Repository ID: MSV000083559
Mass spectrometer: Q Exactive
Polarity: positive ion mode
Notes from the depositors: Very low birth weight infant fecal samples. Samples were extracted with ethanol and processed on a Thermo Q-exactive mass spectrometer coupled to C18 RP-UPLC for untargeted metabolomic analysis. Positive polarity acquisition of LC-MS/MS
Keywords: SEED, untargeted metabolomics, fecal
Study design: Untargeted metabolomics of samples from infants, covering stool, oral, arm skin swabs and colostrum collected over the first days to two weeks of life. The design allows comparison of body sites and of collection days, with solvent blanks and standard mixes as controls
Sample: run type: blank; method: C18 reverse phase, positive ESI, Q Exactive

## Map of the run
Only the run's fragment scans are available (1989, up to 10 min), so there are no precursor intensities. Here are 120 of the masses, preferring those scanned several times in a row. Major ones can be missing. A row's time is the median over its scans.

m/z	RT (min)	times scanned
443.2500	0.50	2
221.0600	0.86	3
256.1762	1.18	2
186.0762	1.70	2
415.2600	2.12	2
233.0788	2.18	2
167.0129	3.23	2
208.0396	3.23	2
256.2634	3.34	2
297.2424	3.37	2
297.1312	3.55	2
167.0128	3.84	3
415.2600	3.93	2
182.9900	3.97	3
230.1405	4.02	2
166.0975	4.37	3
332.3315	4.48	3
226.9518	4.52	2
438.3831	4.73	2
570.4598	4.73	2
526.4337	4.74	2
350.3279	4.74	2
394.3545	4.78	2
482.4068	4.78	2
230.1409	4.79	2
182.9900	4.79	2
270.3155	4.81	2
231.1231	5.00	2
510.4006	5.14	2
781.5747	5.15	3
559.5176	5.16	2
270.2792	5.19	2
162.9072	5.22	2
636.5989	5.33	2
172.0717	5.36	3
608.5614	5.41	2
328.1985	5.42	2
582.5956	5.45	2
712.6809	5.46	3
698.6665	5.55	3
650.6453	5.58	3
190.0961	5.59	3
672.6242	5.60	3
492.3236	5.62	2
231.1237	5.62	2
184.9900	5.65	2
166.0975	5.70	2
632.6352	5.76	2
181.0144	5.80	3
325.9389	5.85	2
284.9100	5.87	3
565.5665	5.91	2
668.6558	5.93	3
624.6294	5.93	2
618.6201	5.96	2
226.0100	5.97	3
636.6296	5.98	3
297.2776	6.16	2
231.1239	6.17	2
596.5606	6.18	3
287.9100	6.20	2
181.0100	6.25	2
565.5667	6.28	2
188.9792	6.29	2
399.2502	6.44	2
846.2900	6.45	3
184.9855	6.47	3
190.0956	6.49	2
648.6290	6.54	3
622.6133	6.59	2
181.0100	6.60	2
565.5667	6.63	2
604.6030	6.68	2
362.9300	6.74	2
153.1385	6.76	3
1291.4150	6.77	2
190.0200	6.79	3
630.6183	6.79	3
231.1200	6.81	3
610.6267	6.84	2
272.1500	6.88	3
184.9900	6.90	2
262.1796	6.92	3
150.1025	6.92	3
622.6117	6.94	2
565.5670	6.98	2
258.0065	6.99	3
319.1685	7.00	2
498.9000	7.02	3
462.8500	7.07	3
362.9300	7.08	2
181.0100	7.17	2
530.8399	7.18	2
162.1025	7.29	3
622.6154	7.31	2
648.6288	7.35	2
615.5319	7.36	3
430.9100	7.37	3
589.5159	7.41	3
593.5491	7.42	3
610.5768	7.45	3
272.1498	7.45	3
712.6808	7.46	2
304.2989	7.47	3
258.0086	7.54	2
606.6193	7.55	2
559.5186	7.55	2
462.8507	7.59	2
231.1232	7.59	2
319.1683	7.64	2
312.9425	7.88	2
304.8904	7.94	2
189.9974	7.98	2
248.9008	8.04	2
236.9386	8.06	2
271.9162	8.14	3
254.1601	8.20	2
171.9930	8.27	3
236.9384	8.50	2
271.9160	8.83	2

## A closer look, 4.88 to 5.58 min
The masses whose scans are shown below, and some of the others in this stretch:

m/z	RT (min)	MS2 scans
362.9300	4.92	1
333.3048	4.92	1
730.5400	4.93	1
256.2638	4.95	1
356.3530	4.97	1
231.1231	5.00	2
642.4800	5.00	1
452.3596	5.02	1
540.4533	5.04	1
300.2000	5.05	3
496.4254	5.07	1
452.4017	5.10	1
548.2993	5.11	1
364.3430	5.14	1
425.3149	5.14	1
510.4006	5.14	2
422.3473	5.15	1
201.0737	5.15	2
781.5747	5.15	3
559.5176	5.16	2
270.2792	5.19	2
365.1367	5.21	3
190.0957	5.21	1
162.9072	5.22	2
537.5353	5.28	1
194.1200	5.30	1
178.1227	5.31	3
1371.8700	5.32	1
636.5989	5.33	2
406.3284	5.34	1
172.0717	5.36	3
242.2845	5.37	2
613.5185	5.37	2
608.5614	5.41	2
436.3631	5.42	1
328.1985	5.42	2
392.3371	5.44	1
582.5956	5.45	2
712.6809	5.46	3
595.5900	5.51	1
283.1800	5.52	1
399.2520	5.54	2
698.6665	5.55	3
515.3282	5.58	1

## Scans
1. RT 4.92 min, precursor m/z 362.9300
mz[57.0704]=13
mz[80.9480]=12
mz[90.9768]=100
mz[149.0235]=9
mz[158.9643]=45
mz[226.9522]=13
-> Reads as salt cluster ion.

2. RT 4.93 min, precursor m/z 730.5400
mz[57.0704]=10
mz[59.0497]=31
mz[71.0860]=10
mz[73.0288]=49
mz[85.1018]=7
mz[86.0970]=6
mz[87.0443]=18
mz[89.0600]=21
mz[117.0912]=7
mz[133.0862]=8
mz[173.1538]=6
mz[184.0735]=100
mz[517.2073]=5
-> Level 3: PC 32:2 | C40H76NO8P | [M+H]+.
Annotated peaks: 57.0704 = C4H9+ | 59.0497 = C3H7O+ | 71.0860 = C5H11+ | 73.0288 = C3H5O2+ | 85.1018 = C6H13+ | 86.0970 = C5H12N+ | 87.0443 = C4H7O2+ | 117.0912 = C6H13O2+ | 173.1538 = C10H21O2+ | 184.0735 = C5H15NO4P+

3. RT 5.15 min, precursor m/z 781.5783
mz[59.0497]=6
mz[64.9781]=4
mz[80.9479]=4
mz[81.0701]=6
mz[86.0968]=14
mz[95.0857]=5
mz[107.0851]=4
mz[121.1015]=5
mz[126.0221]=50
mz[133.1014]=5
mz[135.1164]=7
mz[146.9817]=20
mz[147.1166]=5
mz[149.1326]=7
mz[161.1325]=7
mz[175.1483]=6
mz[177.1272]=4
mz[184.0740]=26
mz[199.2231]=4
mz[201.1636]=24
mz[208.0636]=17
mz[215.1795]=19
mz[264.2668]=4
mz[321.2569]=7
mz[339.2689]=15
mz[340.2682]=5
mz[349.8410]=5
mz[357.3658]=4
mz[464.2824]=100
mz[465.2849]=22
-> Ion C44H81N2O7S+, likely [M+NH4]+ of C44H77NO7S; structure open.
Annotated peaks: 59.0497 = C3H7O+ | 81.0701 = C6H9+ | 86.0968 = C5H12N+ | 95.0857 = C7H11+ | 107.0851 = C8H11+ | 121.1015 = C9H13+ | 126.0221 = C2H8NO3S+ | 133.1014 = C10H13+ | 135.1164 = C10H15+ | 147.1166 = C11H15+ | 149.1326 = C11H17+ | 161.1325 = C12H17+ | 175.1483 = C13H19+ | 177.1272 = C12H17O+ | 201.1636 = C15H21+ | 208.0636 = C7H14NO4S+ | 215.1795 = C16H23+ | 339.2689 = C24H35O+ | 340.2682 = C20H38NOS+ | 464.2824 = C26H42NO4S+
Candidates for C44H77NO7S [M+NH4]+, with the chance of each: CCCCCCCCC=CCCCCCCCC(=O)OC1CCC2(C)C(CCC3C2CC(O)C2(C)C(C(C)CCC(=O)NCCS(=O)(=O)O)CCC32)C1, p=0.45 | CCCCCCCCC=CCCCCCCCC(=O)OC1CCC2(C)C(C1)CC(O)C1C2CCC2(C)C(C(C)CCC(=O)NCCS(=O)(=O)O)CCC12 (in silico), p=0.06 | not listed, p=0.49

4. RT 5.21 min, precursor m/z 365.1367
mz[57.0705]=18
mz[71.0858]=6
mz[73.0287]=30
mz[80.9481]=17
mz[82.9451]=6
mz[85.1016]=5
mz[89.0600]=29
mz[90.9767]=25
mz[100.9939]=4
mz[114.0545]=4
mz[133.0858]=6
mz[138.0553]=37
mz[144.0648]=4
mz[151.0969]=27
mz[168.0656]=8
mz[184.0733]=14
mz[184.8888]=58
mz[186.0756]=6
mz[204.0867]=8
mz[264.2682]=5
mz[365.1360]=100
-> Ion formula probably C20H22NaO5+. Another ion of the same compound would help confirm this.

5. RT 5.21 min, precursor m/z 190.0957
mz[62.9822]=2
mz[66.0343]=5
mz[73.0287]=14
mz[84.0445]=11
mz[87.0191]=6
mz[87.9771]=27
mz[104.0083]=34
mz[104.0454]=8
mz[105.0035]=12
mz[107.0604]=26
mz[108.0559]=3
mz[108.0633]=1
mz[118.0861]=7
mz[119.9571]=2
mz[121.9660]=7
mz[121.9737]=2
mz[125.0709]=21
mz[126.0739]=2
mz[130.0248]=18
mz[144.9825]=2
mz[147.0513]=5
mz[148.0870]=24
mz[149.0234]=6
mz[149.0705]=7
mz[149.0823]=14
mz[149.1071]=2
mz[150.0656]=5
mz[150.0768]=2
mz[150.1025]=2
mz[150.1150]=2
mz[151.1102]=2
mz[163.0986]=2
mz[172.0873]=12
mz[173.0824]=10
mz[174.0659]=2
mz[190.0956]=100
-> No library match. No confident formula. Fragments with one fitting formula: 118.0861 C5H12NO2+, 107.0604 C6H7N2+, 84.0445 C4H6NO+, 66.0343 C4H4N+.

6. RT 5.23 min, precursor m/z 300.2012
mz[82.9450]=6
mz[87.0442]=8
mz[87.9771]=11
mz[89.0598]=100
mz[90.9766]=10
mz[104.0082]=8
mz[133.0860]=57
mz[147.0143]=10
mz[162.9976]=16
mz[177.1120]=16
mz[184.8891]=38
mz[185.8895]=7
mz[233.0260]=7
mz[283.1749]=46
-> [M+NH4]+ of C12H26O7; probably Hexaethylene glycol, OCCOCCOCCOCCOCCOCCO or a near isomer. Likely class: Organooxygen compounds.
Annotated peaks: 87.0442 = C4H7O2+ | 89.0598 = C4H9O2+ | 133.0860 = C6H13O3+ | 283.1749 = C12H27O7+ loss of NH3
Candidates for C12H26O7 [M+NH4]+, with the chance of each: Hexaethylene glycol, OCCOCCOCCOCCOCCOCCO, p=0.47 | not listed, p=0.53

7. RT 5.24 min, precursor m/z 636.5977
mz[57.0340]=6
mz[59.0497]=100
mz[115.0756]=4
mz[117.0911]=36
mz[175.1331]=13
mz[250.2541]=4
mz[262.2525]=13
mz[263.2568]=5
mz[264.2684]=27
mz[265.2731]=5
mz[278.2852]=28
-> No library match. No confident formula. Fragments with one fitting formula: 59.0497 C3H7O+, 57.0340 C3H5O+.

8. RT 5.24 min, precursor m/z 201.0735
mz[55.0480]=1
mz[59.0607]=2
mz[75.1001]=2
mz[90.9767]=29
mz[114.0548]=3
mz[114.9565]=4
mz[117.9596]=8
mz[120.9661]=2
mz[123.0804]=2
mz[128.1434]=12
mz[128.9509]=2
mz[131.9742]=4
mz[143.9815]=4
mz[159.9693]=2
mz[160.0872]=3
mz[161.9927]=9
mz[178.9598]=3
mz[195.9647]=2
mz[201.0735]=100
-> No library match. No confident formula. Fragments with one fitting formula: 59.0607 C2H7N2+.

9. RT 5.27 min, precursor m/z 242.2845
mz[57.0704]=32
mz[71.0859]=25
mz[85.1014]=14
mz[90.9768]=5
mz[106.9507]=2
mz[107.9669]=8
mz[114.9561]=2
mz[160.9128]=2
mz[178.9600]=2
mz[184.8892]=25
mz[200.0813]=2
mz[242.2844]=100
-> Composition C16H36N+; not identified further. Likely class: Organonitrogen compounds. This scan alone may not settle the call.
Annotated peaks: 57.0704 = C4H9+ | 71.0859 = C5H11+ | 85.1014 = C6H13+ | 242.2844 = C16H36N+ precursor

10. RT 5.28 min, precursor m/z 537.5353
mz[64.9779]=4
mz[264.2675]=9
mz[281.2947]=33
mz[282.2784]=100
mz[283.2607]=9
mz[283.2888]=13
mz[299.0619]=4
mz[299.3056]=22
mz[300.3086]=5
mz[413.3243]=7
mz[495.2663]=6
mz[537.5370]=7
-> [M+H]+ of C34H68N2O2; probably N-[2-(hexadecanoylamino)ethyl]hexadecanamide, CCCCCCCCCCCCCCCC(=O)NCCNC(=O)CCCCCCCCCCCCCCC or a near isomer. Likely class: Fatty Acyls.
Annotated peaks: 264.2675 = C18H34N+ | 281.2947 = C18H37N2+ | 282.2784 = C18H36NO+ | 299.3056 = C18H39N2O+ | 537.5370 = C34H69N2O2+ precursor

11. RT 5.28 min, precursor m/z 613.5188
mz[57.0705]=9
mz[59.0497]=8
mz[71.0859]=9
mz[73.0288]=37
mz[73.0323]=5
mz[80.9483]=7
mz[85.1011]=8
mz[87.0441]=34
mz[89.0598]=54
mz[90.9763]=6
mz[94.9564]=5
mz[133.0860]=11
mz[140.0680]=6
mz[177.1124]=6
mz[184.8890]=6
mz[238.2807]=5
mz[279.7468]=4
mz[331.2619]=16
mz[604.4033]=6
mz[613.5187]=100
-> Ion formula probably C38H70NaO4+.
Annotated peaks: 57.0705 = C4H9+ | 59.0497 = C3H7O+ | 71.0859 = C5H11+ | 73.0288 = C3H5O2+ | 85.1011 = C6H13+ | 87.0441 = C4H7O2+ | 613.5187 = C38H70NaO4+ precursor
Candidates for C38H70O4 [M+Na]+, with the chance of each: 12-[(11Z,14Z)-icosa-11,14-dienoyl]oxyoctadecanoic acid, CCCCCC=CCC=CCCCCCCCCCC(=O)OC(CCCCCC)CCCCCCCCCCC(=O)O, p=0.07 | 9-[(11Z,14Z)-icosa-11,14-dienoyl]oxyoctadecanoic acid, CCCCCC=CCC=CCCCCCCCCCC(=O)OC(CCCCCCCCC)CCCCCCCC(=O)O, p=0.07 | 11-[(11Z,14Z)-icosa-11,14-dienoyl]oxyoctadecanoic acid, CCCCCC=CCC=CCCCCCCCCCC(=O)OC(CCCCCCC)CCCCCCCCCC(=O)O, p=0.05 | 10-[(11Z,14Z)-icosa-11,14-dienoyl]oxyoctadecanoic acid, CCCCCC=CCC=CCCCCCCCCCC(=O)OC(CCCCCCCC)CCCCCCCCC(=O)O, p=0.04 | 7-[(11Z,14Z)-icosa-11,14-dienoyl]oxyoctadecanoic acid, CCCCCC=CCC=CCCCCCCCCCC(=O)OC(CCCCCCCCCCC)CCCCCC(=O)O, p=0.03 | not listed, p=0.74

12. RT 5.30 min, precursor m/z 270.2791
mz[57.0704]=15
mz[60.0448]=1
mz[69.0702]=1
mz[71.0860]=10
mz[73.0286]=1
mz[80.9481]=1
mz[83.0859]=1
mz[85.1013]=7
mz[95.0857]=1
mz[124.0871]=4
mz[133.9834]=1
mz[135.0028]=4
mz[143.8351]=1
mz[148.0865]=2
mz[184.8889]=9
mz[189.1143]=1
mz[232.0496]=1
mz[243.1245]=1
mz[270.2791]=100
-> Ion formula probably C17H36NO+.
Annotated peaks: 57.0704 = C4H9+ | 60.0448 = C2H6NO+ | 69.0702 = C5H9+ | 71.0860 = C5H11+ | 83.0859 = C6H11+ | 85.1013 = C6H13+ | 95.0857 = C7H11+ | 270.2791 = C17H36NO+ precursor

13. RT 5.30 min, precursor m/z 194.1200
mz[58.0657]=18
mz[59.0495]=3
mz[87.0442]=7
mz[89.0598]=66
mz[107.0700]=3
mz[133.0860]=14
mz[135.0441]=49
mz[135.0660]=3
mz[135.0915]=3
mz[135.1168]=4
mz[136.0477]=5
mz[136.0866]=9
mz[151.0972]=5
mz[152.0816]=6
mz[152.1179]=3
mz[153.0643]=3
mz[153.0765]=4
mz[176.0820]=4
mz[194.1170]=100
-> Ion C11H16NO2+, likely [M+H]+ of C11H15NO2; structure open.
Annotated peaks: 58.0657 = C3H8N+ | 59.0495 = C3H7O+ | 87.0442 = C4H7O2+ | 135.0441 = C8H7O2+ loss of C3H9N | 135.1168 = C10H15+ loss of CHNO2 | 194.1170 = C11H16NO2+ precursor

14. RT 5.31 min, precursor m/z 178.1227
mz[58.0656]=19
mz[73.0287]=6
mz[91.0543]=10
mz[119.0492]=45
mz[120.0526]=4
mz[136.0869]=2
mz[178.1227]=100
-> Composition C11H16NO+; not identified further. This scan alone may not settle the call.
Annotated peaks: 58.0656 = C3H8N+ | 91.0543 = C7H7+ loss of C4H9NO | 119.0492 = C8H7O+ loss of C3H9N | 178.1227 = C11H16NO+ precursor
Candidates for C11H16NO [M]+, with the chance of each: (2-formylphenyl)methyl-trimethylazanium, C[N+](C)(C)Cc1ccccc1C=O, p=0.07 | (3-formylphenyl)methyl-trimethylazanium, C[N+](C)(C)Cc1cccc(C=O)c1, p=0.04 | not listed, p=0.89

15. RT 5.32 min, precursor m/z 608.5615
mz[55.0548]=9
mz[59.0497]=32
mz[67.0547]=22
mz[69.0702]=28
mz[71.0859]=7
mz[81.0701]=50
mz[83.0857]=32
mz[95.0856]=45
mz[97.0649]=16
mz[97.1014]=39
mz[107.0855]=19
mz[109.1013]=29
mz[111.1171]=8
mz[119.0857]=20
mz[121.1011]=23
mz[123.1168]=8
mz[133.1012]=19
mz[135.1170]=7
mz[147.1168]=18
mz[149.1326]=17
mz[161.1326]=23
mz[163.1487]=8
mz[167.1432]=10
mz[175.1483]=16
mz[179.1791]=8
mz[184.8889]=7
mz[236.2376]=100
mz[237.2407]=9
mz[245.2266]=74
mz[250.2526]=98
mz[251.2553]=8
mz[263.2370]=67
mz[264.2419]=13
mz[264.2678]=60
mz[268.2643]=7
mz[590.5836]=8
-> Ion formula probably C38H74NO4+.
Annotated peaks: 55.0548 = C4H7+ | 59.0497 = C3H7O+ | 67.0547 = C5H7+ | 69.0702 = C5H9+ | 71.0859 = C5H11+ | 81.0701 = C6H9+ | 83.0857 = C6H11+ | 95.0856 = C7H11+ | 97.0649 = C6H9O+ | 97.1014 = C7H13+ | 107.0855 = C8H11+ | 109.1013 = C8H13+ | 111.1171 = C8H15+ | 119.0857 = C9H11+ | 121.1011 = C9H13+ | 123.1168 = C9H15+ | 133.1012 = C10H13+ | 135.1170 = C10H15+ | 147.1168 = C11H15+ | 149.1326 = C11H17+ | 161.1326 = C12H17+ | 163.1487 = C12H19+ | 167.1432 = C11H19O+ | 175.1483 = C13H19+ | 179.1791 = C13H23+ | 236.2376 = C16H30N+ | 245.2266 = C18H29+ | 250.2526 = C17H32N+ | 263.2370 = C18H31O+ | 264.2678 = C18H34N+ | 268.2643 = C17H34NO+

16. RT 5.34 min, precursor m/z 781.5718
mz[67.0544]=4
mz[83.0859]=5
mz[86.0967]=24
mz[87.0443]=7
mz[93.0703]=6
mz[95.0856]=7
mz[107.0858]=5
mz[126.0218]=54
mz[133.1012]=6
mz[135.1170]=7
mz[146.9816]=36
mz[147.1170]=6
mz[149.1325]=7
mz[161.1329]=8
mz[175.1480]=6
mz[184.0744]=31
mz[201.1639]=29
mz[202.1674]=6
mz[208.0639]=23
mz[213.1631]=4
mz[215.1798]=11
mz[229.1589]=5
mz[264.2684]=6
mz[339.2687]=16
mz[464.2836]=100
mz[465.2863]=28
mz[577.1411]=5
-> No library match. No confident formula. Fragments with one fitting formula: 161.1329 C12H17+, 149.1325 C11H17+, 147.1170 C11H15+, 135.1170 C10H15+, 133.1012 C10H13+, 95.0856 C7H11+, 93.0703 C7H9+, 87.0443 C4H7O2+, 86.0967 C5H12N+.

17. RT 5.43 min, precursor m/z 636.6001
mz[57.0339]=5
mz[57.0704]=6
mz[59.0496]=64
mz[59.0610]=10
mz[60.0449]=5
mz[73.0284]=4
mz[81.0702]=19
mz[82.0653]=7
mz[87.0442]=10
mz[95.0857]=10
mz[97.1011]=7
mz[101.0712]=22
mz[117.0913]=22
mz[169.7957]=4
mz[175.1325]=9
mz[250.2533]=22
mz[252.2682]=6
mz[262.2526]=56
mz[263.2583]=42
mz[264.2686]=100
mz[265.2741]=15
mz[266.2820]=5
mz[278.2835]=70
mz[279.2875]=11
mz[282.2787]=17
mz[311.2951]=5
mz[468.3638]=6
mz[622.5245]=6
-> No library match. No confident formula. Fragments with one fitting formula: 117.0913 C6H13O2+, 101.0712 C4H9N2O+, 97.1011 C7H13+, 95.0857 C7H11+, 87.0442 C4H7O2+, 82.0653 C5H8N+, 81.0702 C6H9+, 60.0449 C2H6NO+, 59.0610 C2H7N2+, 59.0496 C3H7O+, 57.0704 C4H9+.

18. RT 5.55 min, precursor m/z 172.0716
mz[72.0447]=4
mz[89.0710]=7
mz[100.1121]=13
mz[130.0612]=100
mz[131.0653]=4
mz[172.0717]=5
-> Ion C6H10N3O3+, likely [M+H]+ of C6H9N3O3; structure open.
Annotated peaks: 72.0447 = C3H6NO+ | 89.0710 = C3H9N2O+ loss of C3HNO2 | 130.0612 = C4H8N3O2+ loss of C2H2O | 172.0717 = C6H10N3O3+ precursor
Candidates for C6H9N3O3 [M+H]+, with the chance of each: 1-[2-(nitromethylidene)imidazolidin-1-yl]ethanone, CC(=O)N1CCNC1=C[N+](=O)[O-], p=0.11 | not listed, p=0.89

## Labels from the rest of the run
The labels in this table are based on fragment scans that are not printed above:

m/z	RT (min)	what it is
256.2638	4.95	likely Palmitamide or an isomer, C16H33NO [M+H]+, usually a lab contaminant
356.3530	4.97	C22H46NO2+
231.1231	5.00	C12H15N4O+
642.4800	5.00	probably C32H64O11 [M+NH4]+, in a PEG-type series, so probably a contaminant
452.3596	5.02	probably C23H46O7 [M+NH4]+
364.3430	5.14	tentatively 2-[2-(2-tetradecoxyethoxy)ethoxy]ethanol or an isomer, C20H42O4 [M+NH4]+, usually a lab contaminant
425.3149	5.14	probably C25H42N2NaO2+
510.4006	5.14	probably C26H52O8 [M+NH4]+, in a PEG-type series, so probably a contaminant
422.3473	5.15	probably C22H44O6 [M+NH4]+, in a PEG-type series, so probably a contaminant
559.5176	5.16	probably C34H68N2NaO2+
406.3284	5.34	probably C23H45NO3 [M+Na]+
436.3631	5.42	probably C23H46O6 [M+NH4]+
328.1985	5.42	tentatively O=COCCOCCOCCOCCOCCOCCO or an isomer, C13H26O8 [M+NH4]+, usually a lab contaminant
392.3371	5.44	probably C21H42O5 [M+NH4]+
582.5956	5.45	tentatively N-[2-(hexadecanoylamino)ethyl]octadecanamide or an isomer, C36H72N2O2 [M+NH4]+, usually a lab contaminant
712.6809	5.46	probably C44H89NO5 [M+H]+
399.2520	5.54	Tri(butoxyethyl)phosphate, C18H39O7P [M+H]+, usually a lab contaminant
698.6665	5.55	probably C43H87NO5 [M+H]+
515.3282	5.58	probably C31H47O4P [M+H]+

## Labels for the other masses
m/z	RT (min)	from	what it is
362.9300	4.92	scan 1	probably a salt cluster ion
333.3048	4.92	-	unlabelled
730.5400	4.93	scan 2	PC 32:2, C40H76NO8P [M+H]+
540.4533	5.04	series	likely a PEG-type polymer or detergent, in a series with steps of C2H4O
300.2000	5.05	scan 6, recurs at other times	likely Hexaethylene glycol or an isomer, C12H26O7 [M+NH4]+, usually a lab contaminant (perhaps background, or a peak's tail)
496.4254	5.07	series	likely a PEG-type polymer or detergent, in a series with steps of C2H4O
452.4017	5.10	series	likely a PEG-type polymer or detergent, in a series with steps of C2H4O
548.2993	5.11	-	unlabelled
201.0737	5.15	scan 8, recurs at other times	unlabelled (perhaps background, or a peak's tail)
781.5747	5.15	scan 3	probably C44H77NO7S [M+NH4]+
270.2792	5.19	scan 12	tentatively C17H36NO+
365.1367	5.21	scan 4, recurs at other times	tentatively C20H22NaO5+ (perhaps background, or a peak's tail)
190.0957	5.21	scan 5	unlabelled
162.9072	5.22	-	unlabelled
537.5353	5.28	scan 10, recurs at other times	likely N-[2-(hexadecanoylamino)ethyl]hexadecanamide or an isomer, C34H68N2O2 [M+H]+, usually a lab contaminant (perhaps background, or a peak's tail)
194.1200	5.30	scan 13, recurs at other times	probably C11H15NO2 [M+H]+ (perhaps background, or a peak's tail)
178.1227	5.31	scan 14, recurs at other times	probably C11H16NO+ (perhaps background, or a peak's tail)
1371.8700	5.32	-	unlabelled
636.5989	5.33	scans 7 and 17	unlabelled
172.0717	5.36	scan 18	probably C6H9N3O3 [M+H]+
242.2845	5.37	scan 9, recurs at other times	probably C16H36N+ (perhaps background, or a peak's tail)
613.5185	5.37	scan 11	tentatively C38H70NaO4+
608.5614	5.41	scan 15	tentatively C38H74NO4+
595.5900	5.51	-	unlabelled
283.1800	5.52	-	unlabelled